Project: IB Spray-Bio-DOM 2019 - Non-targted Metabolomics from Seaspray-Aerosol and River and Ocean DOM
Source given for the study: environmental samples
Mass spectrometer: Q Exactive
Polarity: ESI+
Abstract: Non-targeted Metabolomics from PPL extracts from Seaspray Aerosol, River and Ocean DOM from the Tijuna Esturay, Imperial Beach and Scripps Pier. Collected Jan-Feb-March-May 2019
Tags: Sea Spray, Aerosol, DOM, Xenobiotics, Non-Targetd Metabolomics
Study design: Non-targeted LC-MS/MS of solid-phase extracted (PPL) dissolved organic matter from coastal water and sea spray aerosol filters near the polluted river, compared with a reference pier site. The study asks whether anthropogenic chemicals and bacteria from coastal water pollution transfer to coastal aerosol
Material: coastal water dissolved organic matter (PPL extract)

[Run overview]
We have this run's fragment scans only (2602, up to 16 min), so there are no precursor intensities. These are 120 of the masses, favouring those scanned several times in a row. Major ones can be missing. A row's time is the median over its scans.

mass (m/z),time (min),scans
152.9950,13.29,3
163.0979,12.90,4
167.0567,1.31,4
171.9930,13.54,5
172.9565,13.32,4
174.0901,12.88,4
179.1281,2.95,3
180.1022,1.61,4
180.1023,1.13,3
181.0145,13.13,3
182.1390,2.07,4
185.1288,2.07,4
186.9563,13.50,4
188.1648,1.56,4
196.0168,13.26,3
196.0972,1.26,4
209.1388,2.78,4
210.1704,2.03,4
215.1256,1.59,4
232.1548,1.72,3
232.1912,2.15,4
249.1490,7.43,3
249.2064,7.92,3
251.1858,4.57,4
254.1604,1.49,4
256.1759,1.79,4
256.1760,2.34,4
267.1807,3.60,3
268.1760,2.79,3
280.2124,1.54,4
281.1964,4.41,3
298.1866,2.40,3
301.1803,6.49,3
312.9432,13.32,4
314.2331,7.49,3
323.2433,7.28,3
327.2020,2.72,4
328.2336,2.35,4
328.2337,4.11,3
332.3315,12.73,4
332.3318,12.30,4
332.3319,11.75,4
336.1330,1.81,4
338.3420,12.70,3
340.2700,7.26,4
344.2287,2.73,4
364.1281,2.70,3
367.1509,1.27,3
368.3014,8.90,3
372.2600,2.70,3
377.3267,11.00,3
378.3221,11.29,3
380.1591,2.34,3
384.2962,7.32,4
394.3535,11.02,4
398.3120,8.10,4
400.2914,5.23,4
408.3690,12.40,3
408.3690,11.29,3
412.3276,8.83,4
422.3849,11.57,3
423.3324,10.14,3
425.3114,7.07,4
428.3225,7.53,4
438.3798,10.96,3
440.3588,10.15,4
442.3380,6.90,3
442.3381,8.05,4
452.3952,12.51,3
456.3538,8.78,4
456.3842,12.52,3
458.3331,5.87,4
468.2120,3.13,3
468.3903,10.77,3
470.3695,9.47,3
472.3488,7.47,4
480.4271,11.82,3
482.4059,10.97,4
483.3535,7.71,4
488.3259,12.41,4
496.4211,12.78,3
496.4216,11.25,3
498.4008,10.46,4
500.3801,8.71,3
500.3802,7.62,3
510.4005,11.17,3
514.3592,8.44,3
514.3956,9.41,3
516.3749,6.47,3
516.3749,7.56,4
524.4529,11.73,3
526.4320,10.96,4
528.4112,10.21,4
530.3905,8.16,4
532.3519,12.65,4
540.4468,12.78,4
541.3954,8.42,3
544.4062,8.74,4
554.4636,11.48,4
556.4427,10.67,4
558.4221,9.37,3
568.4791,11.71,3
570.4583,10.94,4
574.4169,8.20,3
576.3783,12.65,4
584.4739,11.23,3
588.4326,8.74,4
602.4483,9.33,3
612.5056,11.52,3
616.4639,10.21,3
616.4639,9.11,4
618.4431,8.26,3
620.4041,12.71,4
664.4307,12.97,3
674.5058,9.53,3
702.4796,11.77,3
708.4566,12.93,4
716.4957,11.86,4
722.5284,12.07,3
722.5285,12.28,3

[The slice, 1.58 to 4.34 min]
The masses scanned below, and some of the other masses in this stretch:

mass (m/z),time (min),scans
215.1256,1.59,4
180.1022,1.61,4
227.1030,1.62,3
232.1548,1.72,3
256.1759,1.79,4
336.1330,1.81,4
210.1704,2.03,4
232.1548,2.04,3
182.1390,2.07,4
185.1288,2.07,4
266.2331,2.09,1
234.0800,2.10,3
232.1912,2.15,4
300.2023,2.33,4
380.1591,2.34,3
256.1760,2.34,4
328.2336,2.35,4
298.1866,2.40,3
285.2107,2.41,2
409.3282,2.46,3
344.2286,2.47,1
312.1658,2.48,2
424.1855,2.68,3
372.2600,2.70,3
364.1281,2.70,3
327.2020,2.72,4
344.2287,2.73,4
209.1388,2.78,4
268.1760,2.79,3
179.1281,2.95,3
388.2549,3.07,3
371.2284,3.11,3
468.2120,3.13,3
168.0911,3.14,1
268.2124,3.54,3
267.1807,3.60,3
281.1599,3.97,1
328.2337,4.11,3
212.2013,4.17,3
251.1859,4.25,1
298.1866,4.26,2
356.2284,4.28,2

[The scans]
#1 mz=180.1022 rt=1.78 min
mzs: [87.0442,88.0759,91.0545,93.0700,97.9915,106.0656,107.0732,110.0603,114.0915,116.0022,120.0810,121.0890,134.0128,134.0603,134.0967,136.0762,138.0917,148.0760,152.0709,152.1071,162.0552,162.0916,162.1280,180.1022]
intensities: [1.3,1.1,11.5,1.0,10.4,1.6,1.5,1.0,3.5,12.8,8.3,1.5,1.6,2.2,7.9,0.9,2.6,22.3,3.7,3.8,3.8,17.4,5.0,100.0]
C10H14NO2+; most likely C10H13NO2 as [M+H]+. No structure assigned. (p = 0.73).
Peaks:
- 180.1022 = precursor
- 162.0916 = C10H12NO+ (H2O lost)
- 152.1071 = C9H14NO+ (CO lost)
- 152.0709 = C8H10NO2+ (C2H4 lost)
- 148.0760 = C9H10NO+ (CH4O lost)
- 138.0917 = C8H12NO+ (C2H2O lost)
- 136.0762 = C8H10NO+ (C2H4O lost)
- 134.0967 = C9H12N+ (CH2O2 lost)
- 134.0603 = C8H8NO+ (C2H6O lost)
- 120.0810 = C8H10N+ (C2H4O2 lost)
- 114.0915 = C6H12NO+ (C4H2O lost)
- 110.0603 = C6H8NO+ (C4H6O lost)
- 106.0656 = C7H8N+ (C3H6O2 lost)
- 93.0700 = C7H9+ (C3H5NO2 lost)
- 91.0545 = C7H7+ (C3H7NO2 lost)
- 88.0759 = C4H10NO+ (C6H4O lost)
- 87.0442 = C4H7O2+ (C6H7N lost)

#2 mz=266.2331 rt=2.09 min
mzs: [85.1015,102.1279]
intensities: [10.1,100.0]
Best ion formula, uncertain: C13H32NO4+. (p = 0.51).
Peaks:
- 102.1279 = C6H16N+
- 85.1015 = C6H13+

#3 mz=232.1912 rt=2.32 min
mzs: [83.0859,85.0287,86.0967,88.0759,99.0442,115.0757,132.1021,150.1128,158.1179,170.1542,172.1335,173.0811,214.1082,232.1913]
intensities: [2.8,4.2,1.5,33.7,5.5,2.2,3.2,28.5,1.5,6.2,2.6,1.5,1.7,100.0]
Composition C12H26NO3+; not identified further. A better scan would help confirm this. (p = 0.98).
Peaks:
- 232.1913 = precursor
- 172.1335 = C9H18NO2+ (C3H8O lost)
- 170.1542 = C10H20NO+ (C2H6O2 lost)
- 158.1179 = C8H16NO2+ (C4H10O lost)
- 150.1128 = C6H16NO3+ (C6H10 lost)
- 132.1021 = C6H14NO2+
- 115.0757 = C6H11O2+
- 99.0442 = C5H7O2+
- 88.0759 = C4H10NO+
- 86.0967 = C5H12N+
- 85.0287 = C4H5O2+
- 83.0859 = C6H11+

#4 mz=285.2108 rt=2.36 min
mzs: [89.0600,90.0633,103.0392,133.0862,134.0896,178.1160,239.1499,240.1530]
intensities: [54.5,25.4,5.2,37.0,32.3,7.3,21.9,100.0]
Composition C12H30NO6+; not identified further. The selected precursor is its M+1 isotope peak.

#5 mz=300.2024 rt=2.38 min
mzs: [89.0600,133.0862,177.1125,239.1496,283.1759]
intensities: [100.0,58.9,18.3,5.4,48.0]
[M+NH4]+ of C12H26O7, probably Hexaethylene glycol, OCCOCCOCCOCCOCCOCCO. (p = 0.77). Likely class: Organooxygen compounds.
Ranked candidates for C12H26O7 [M+NH4]+:
- Hexaethylene glycol, OCCOCCOCCOCCOCCOCCO, p=0.77
- not listed, p=0.23
Peaks:
- 283.1759 = C12H27O7+ (NH3 lost)
- 239.1496 = C10H23O6+ (C2H7NO lost)
- 89.0600 = C4H9O2+

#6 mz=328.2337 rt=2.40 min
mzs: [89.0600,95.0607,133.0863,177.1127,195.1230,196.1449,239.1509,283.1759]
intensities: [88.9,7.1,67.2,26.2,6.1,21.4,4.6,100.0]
[M+NH4]+ of C14H30O7; best candidate, uncertain: CCOCCOCCOCCOCCOCCOCCO. (p = 0.61). Likely class: Organooxygen compounds.
Ranked candidates for C14H30O7 [M+NH4]+:
- CCOCCOCCOCCOCCOCCOCCO, p=0.61
- not listed, p=0.39
Peaks:
- 283.1759 = C12H27O7+ (C2H7N lost)
- 195.1230 = C8H19O5+
- 177.1127 = C8H17O4+
- 89.0600 = C4H9O2+

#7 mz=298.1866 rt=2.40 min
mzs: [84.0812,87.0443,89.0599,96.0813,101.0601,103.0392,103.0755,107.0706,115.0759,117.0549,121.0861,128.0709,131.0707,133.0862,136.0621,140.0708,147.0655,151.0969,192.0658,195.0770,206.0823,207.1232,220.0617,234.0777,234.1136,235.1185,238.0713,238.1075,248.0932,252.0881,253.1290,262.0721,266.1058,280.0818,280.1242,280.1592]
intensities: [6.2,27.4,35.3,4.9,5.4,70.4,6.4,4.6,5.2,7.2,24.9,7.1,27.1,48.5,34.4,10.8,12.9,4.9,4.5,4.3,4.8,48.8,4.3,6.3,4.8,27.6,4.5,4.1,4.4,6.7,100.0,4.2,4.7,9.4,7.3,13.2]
C12H28NO7+; most likely C12H24O7 as [M+NH4]+. No structure assigned. (p = 0.78).
Ranked candidates for C12H24O7 [M+NH4]+:
- CCOC(=O)COCCOCCOCCOCCO, p=0.26
- not listed, p=0.74
Peaks:
- 253.1290 = C10H21O7+ (C2H7N lost)
- 235.1185 = C10H19O6+
- 207.1232 = C9H19O5+ (C3H9NO2 lost)
- 151.0969 = C6H15O4+
- 147.0655 = C6H11O4+
- 131.0707 = C6H11O3+
- 121.0861 = C5H13O3+
- 117.0549 = C5H9O3+
- 115.0759 = C6H11O2+
- 107.0706 = C4H11O3+
- 103.0755 = C5H11O2+
- 103.0392 = C4H7O3+
- 101.0601 = C5H9O2+
- 89.0599 = C4H9O2+
- 87.0443 = C4H7O2+

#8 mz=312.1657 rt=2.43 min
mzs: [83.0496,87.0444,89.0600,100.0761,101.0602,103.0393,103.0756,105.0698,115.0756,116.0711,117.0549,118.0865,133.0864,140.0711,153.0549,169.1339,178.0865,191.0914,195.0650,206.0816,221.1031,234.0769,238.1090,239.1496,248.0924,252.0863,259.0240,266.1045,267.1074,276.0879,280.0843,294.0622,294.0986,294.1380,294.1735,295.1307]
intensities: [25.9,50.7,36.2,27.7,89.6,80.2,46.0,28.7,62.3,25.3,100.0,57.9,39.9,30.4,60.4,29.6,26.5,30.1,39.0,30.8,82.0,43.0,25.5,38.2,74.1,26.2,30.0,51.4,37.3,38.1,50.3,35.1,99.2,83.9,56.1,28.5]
Best ion formula, uncertain: C12H26NO8+. A better scan would help confirm this. (p = 0.77).
Peaks:
- 267.1074 = C10H19O8+ (C2H7N lost)
- 239.1496 = C10H23O6+ (C2H3NO2 lost)
- 221.1031 = C9H17O6+ (C3H9NO2 lost)
- 195.0650 = C10H11O4+
- 191.0914 = C8H15O5+
- 178.0865 = C10H12NO2+
- 153.0549 = C8H9O3+
- 117.0549 = C5H9O3+
- 115.0756 = C6H11O2+
- 105.0698 = C8H9+
- 103.0756 = C5H11O2+
- 103.0393 = C4H7O3+
- 101.0602 = C5H9O2+
- 89.0600 = C4H9O2+
- 87.0444 = C4H7O2+
- 83.0496 = C5H7O+

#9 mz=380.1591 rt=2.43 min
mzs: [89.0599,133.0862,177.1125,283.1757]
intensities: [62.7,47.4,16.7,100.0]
[M+NH4]+ of C12H26O10S; best candidate, uncertain: O=S(=O)(O)OCCOCCOCCOCCOCCOCCO. (p = 0.63). Likely class: Organic sulfuric acids and derivatives.
Ranked candidates for C12H26O10S [M+NH4]+:
- O=S(=O)(O)OCCOCCOCCOCCOCCOCCO, p=0.63
- not listed, p=0.37
Peaks:
- 283.1757 = C12H27O7+ (H3NO3S lost)
- 177.1125 = C8H17O4+
- 89.0599 = C4H9O2+

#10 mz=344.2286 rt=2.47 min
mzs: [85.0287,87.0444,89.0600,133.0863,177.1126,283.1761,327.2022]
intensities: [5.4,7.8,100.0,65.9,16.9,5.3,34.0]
[M+NH4]+ of C14H30O8; best candidate, uncertain: heptaethylene glycol, OCCOCCOCCOCCOCCOCCOCCO. (p = 0.55). Likely class: Organooxygen compounds.
Ranked candidates for C14H30O8 [M+NH4]+:
- heptaethylene glycol, OCCOCCOCCOCCOCCOCCOCCO, p=0.55
- not listed, p=0.45
Peaks:
- 327.2022 = C14H31O8+ (NH3 lost)
- 283.1761 = C12H27O7+ (C2H7NO lost)
- 177.1126 = C8H17O4+
- 89.0600 = C4H9O2+
- 87.0444 = C4H7O2+
- 85.0287 = C4H5O2+

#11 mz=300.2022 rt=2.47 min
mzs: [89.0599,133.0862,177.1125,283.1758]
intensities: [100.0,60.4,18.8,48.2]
[M+NH4]+ of C12H26O7, probably Hexaethylene glycol, OCCOCCOCCOCCOCCOCCO. (p = 0.77). Likely class: Organooxygen compounds.
Ranked candidates for C12H26O7 [M+NH4]+:
- Hexaethylene glycol, OCCOCCOCCOCCOCCOCCO, p=0.77
- not listed, p=0.23
Peaks:
- 283.1758 = C12H27O7+ (NH3 lost)
- 89.0599 = C4H9O2+

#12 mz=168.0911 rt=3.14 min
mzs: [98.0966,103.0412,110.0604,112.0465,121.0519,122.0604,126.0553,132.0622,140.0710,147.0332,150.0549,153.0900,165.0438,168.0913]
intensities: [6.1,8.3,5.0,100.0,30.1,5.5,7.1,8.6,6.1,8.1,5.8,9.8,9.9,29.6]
Small ions: 140.0710 C7H10NO2+, 126.0553 C6H8NO2+, 122.0604 C7H8NO+, 110.0604 C6H8NO+, 98.0966 C6H12N+. No formula scored well. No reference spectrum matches.

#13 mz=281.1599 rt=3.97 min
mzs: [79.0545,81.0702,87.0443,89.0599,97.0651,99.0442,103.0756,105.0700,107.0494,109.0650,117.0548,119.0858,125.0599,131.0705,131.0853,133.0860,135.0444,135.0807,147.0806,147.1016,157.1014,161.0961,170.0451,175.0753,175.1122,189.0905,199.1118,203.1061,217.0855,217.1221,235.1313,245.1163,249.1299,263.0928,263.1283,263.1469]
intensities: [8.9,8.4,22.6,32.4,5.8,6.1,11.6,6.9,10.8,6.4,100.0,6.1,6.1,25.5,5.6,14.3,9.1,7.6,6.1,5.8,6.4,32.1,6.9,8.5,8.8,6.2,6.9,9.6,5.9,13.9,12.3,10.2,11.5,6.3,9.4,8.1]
Candidate ion formulas, none certain: C12H25O7+ 0.86. The first would be C12H24O7 as [M+H]+. Assuming C12H25O7+: fragment formulas: 161.0961 C11H13O+, 147.1016 C7H15O3+, 147.0806 C10H11O+, 135.0807 C9H11O+, 135.0444 C8H7O2+, 131.0853 C10H11+, 131.0705 C6H11O3+, 125.0599 C7H9O2+, 119.0858 C9H11+, 117.0548 C5H9O3+, 109.0650 C7H9O+, 107.0494 C7H7O+, 105.0700 C8H9+, 103.0756 C5H11O2+, 99.0442 C5H7O2+, 97.0651 C6H9O+, 89.0599 C4H9O2+, 87.0443 C4H7O2+, 81.0702 C6H9+, 79.0545 C6H7+. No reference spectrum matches.

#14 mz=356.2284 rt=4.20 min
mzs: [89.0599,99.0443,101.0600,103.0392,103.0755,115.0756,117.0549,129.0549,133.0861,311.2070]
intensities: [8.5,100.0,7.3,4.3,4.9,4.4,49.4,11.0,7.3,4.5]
C15H34NO8+; most likely C15H30O8 as [M+NH4]+. No structure assigned. (p = 0.94).
Peaks:
- 311.2070 = C14H31O7+ (CH3NO lost)
- 129.0549 = C6H9O3+
- 117.0549 = C5H9O3+
- 115.0756 = C6H11O2+
- 103.0755 = C5H11O2+
- 103.0392 = C4H7O3+
- 101.0600 = C5H9O2+
- 99.0443 = C5H7O2+
- 89.0599 = C4H9O2+

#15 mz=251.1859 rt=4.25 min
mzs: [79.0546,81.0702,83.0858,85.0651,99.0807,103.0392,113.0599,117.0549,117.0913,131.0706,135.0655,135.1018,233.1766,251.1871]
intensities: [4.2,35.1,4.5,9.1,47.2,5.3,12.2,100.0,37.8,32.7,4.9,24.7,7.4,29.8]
C12H27O5+; most likely C12H26O5 as [M+H]+. No structure assigned. (p = 0.93). Likely class: Organooxygen compounds.
Peaks:
- 251.1871 = precursor
- 135.1018 = C6H15O3+
- 135.0655 = C5H11O4+
- 131.0706 = C6H11O3+
- 117.0913 = C6H13O2+
- 117.0549 = C5H9O3+
- 113.0599 = C6H9O2+
- 103.0392 = C4H7O3+
- 99.0807 = C6H11O+
- 85.0651 = C5H9O+
- 83.0858 = C6H11+
- 81.0702 = C6H9+
- 79.0546 = C6H7+

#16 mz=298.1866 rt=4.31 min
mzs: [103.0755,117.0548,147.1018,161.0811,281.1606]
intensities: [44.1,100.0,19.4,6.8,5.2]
C12H28NO7+; most likely C12H24O7 as [M+NH4]+. No structure assigned. (p = 1.00). Likely class: Carboxylic acids and derivatives.
Ranked candidates for C12H24O7 [M+NH4]+:
- COCCOCCOCCOCCOCC(=O)OC, p=0.43
- COCCOCCOCCOCCOC(=O)COC, p=0.25
- not listed, p=0.32
Peaks:
- 281.1606 = C12H25O7+ (NH3 lost)
- 161.0811 = C7H13O4+
- 147.1018 = C7H15O3+
- 117.0548 = C5H9O3+
- 103.0755 = C5H11O2+

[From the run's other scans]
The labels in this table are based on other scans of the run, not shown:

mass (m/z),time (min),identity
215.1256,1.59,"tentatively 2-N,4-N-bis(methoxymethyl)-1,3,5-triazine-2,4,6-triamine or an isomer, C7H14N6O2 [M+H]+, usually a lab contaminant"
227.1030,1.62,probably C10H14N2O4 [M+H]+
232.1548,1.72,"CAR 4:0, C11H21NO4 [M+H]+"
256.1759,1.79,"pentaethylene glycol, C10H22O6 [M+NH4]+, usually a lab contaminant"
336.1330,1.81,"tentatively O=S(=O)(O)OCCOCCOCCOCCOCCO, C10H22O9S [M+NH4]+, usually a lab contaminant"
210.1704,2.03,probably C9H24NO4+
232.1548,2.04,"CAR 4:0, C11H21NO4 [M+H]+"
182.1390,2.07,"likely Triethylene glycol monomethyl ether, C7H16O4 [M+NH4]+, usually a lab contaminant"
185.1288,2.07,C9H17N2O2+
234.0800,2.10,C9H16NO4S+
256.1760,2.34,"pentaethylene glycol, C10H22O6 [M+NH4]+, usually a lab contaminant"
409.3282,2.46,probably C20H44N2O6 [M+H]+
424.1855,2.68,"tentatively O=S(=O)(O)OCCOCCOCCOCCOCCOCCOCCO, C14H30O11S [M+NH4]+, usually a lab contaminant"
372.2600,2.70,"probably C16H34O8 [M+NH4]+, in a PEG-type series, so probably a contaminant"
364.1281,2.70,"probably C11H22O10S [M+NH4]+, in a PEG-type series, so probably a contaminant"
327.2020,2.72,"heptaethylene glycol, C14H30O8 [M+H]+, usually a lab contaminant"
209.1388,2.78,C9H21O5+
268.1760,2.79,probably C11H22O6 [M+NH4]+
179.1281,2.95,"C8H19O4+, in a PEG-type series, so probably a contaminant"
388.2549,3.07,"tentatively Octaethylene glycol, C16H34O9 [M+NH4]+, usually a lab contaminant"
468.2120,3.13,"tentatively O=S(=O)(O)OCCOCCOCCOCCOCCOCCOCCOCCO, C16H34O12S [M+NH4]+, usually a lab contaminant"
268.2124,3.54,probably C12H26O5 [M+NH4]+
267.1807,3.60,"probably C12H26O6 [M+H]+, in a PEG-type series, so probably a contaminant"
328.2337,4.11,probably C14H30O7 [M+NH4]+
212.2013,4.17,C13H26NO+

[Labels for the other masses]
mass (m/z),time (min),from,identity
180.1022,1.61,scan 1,probably C10H13NO2 [M+H]+
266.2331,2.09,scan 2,tentatively C13H32NO4+
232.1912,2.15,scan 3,probably C12H26NO3+
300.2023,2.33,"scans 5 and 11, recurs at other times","likely Hexaethylene glycol, C12H26O7 [M+NH4]+, usually a lab contaminant (perhaps background, or a peak's tail)"
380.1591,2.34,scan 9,"tentatively O=S(=O)(O)OCCOCCOCCOCCOCCOCCO, C12H26O10S [M+NH4]+, usually a lab contaminant"
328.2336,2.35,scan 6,"tentatively CCOCCOCCOCCOCCOCCOCCO, C14H30O7 [M+NH4]+, usually a lab contaminant"
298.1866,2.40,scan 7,probably C12H24O7 [M+NH4]+
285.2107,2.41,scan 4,perhaps an isotope peak of C12H30NO6+
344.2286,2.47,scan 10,"tentatively heptaethylene glycol, C14H30O8 [M+NH4]+, usually a lab contaminant"
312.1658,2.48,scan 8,tentatively C12H26NO8+
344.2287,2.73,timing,"probably [M+NH4]+ of the molecule that gives 327.2020 (heptaethylene glycol), usually a lab contaminant"
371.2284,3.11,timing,"probably [M+H]+ of the molecule that gives 388.2549 (tentatively Octaethylene glycol), usually a lab contaminant"
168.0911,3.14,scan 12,unknown
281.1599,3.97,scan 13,unknown
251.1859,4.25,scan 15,probably C12H26O5 [M+H]+
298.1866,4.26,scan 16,"probably C12H24O7 [M+NH4]+, in a PEG-type series, so probably a contaminant"
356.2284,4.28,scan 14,"probably C15H30O8 [M+NH4]+, in a PEG-type series, so probably a contaminant"

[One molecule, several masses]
- At 2.72 min, 2 masses probably come from one molecule, heptaethylene glycol (C14H30O8), usually a lab contaminant: 327.2020 [M+H]+ and 344.2287 [M+NH4]+.
- At 3.07 min, 2 masses probably come from one molecule, tentatively Octaethylene glycol (C16H34O9), usually a lab contaminant: 388.2549 [M+NH4]+ and 371.2284 [M+H]+.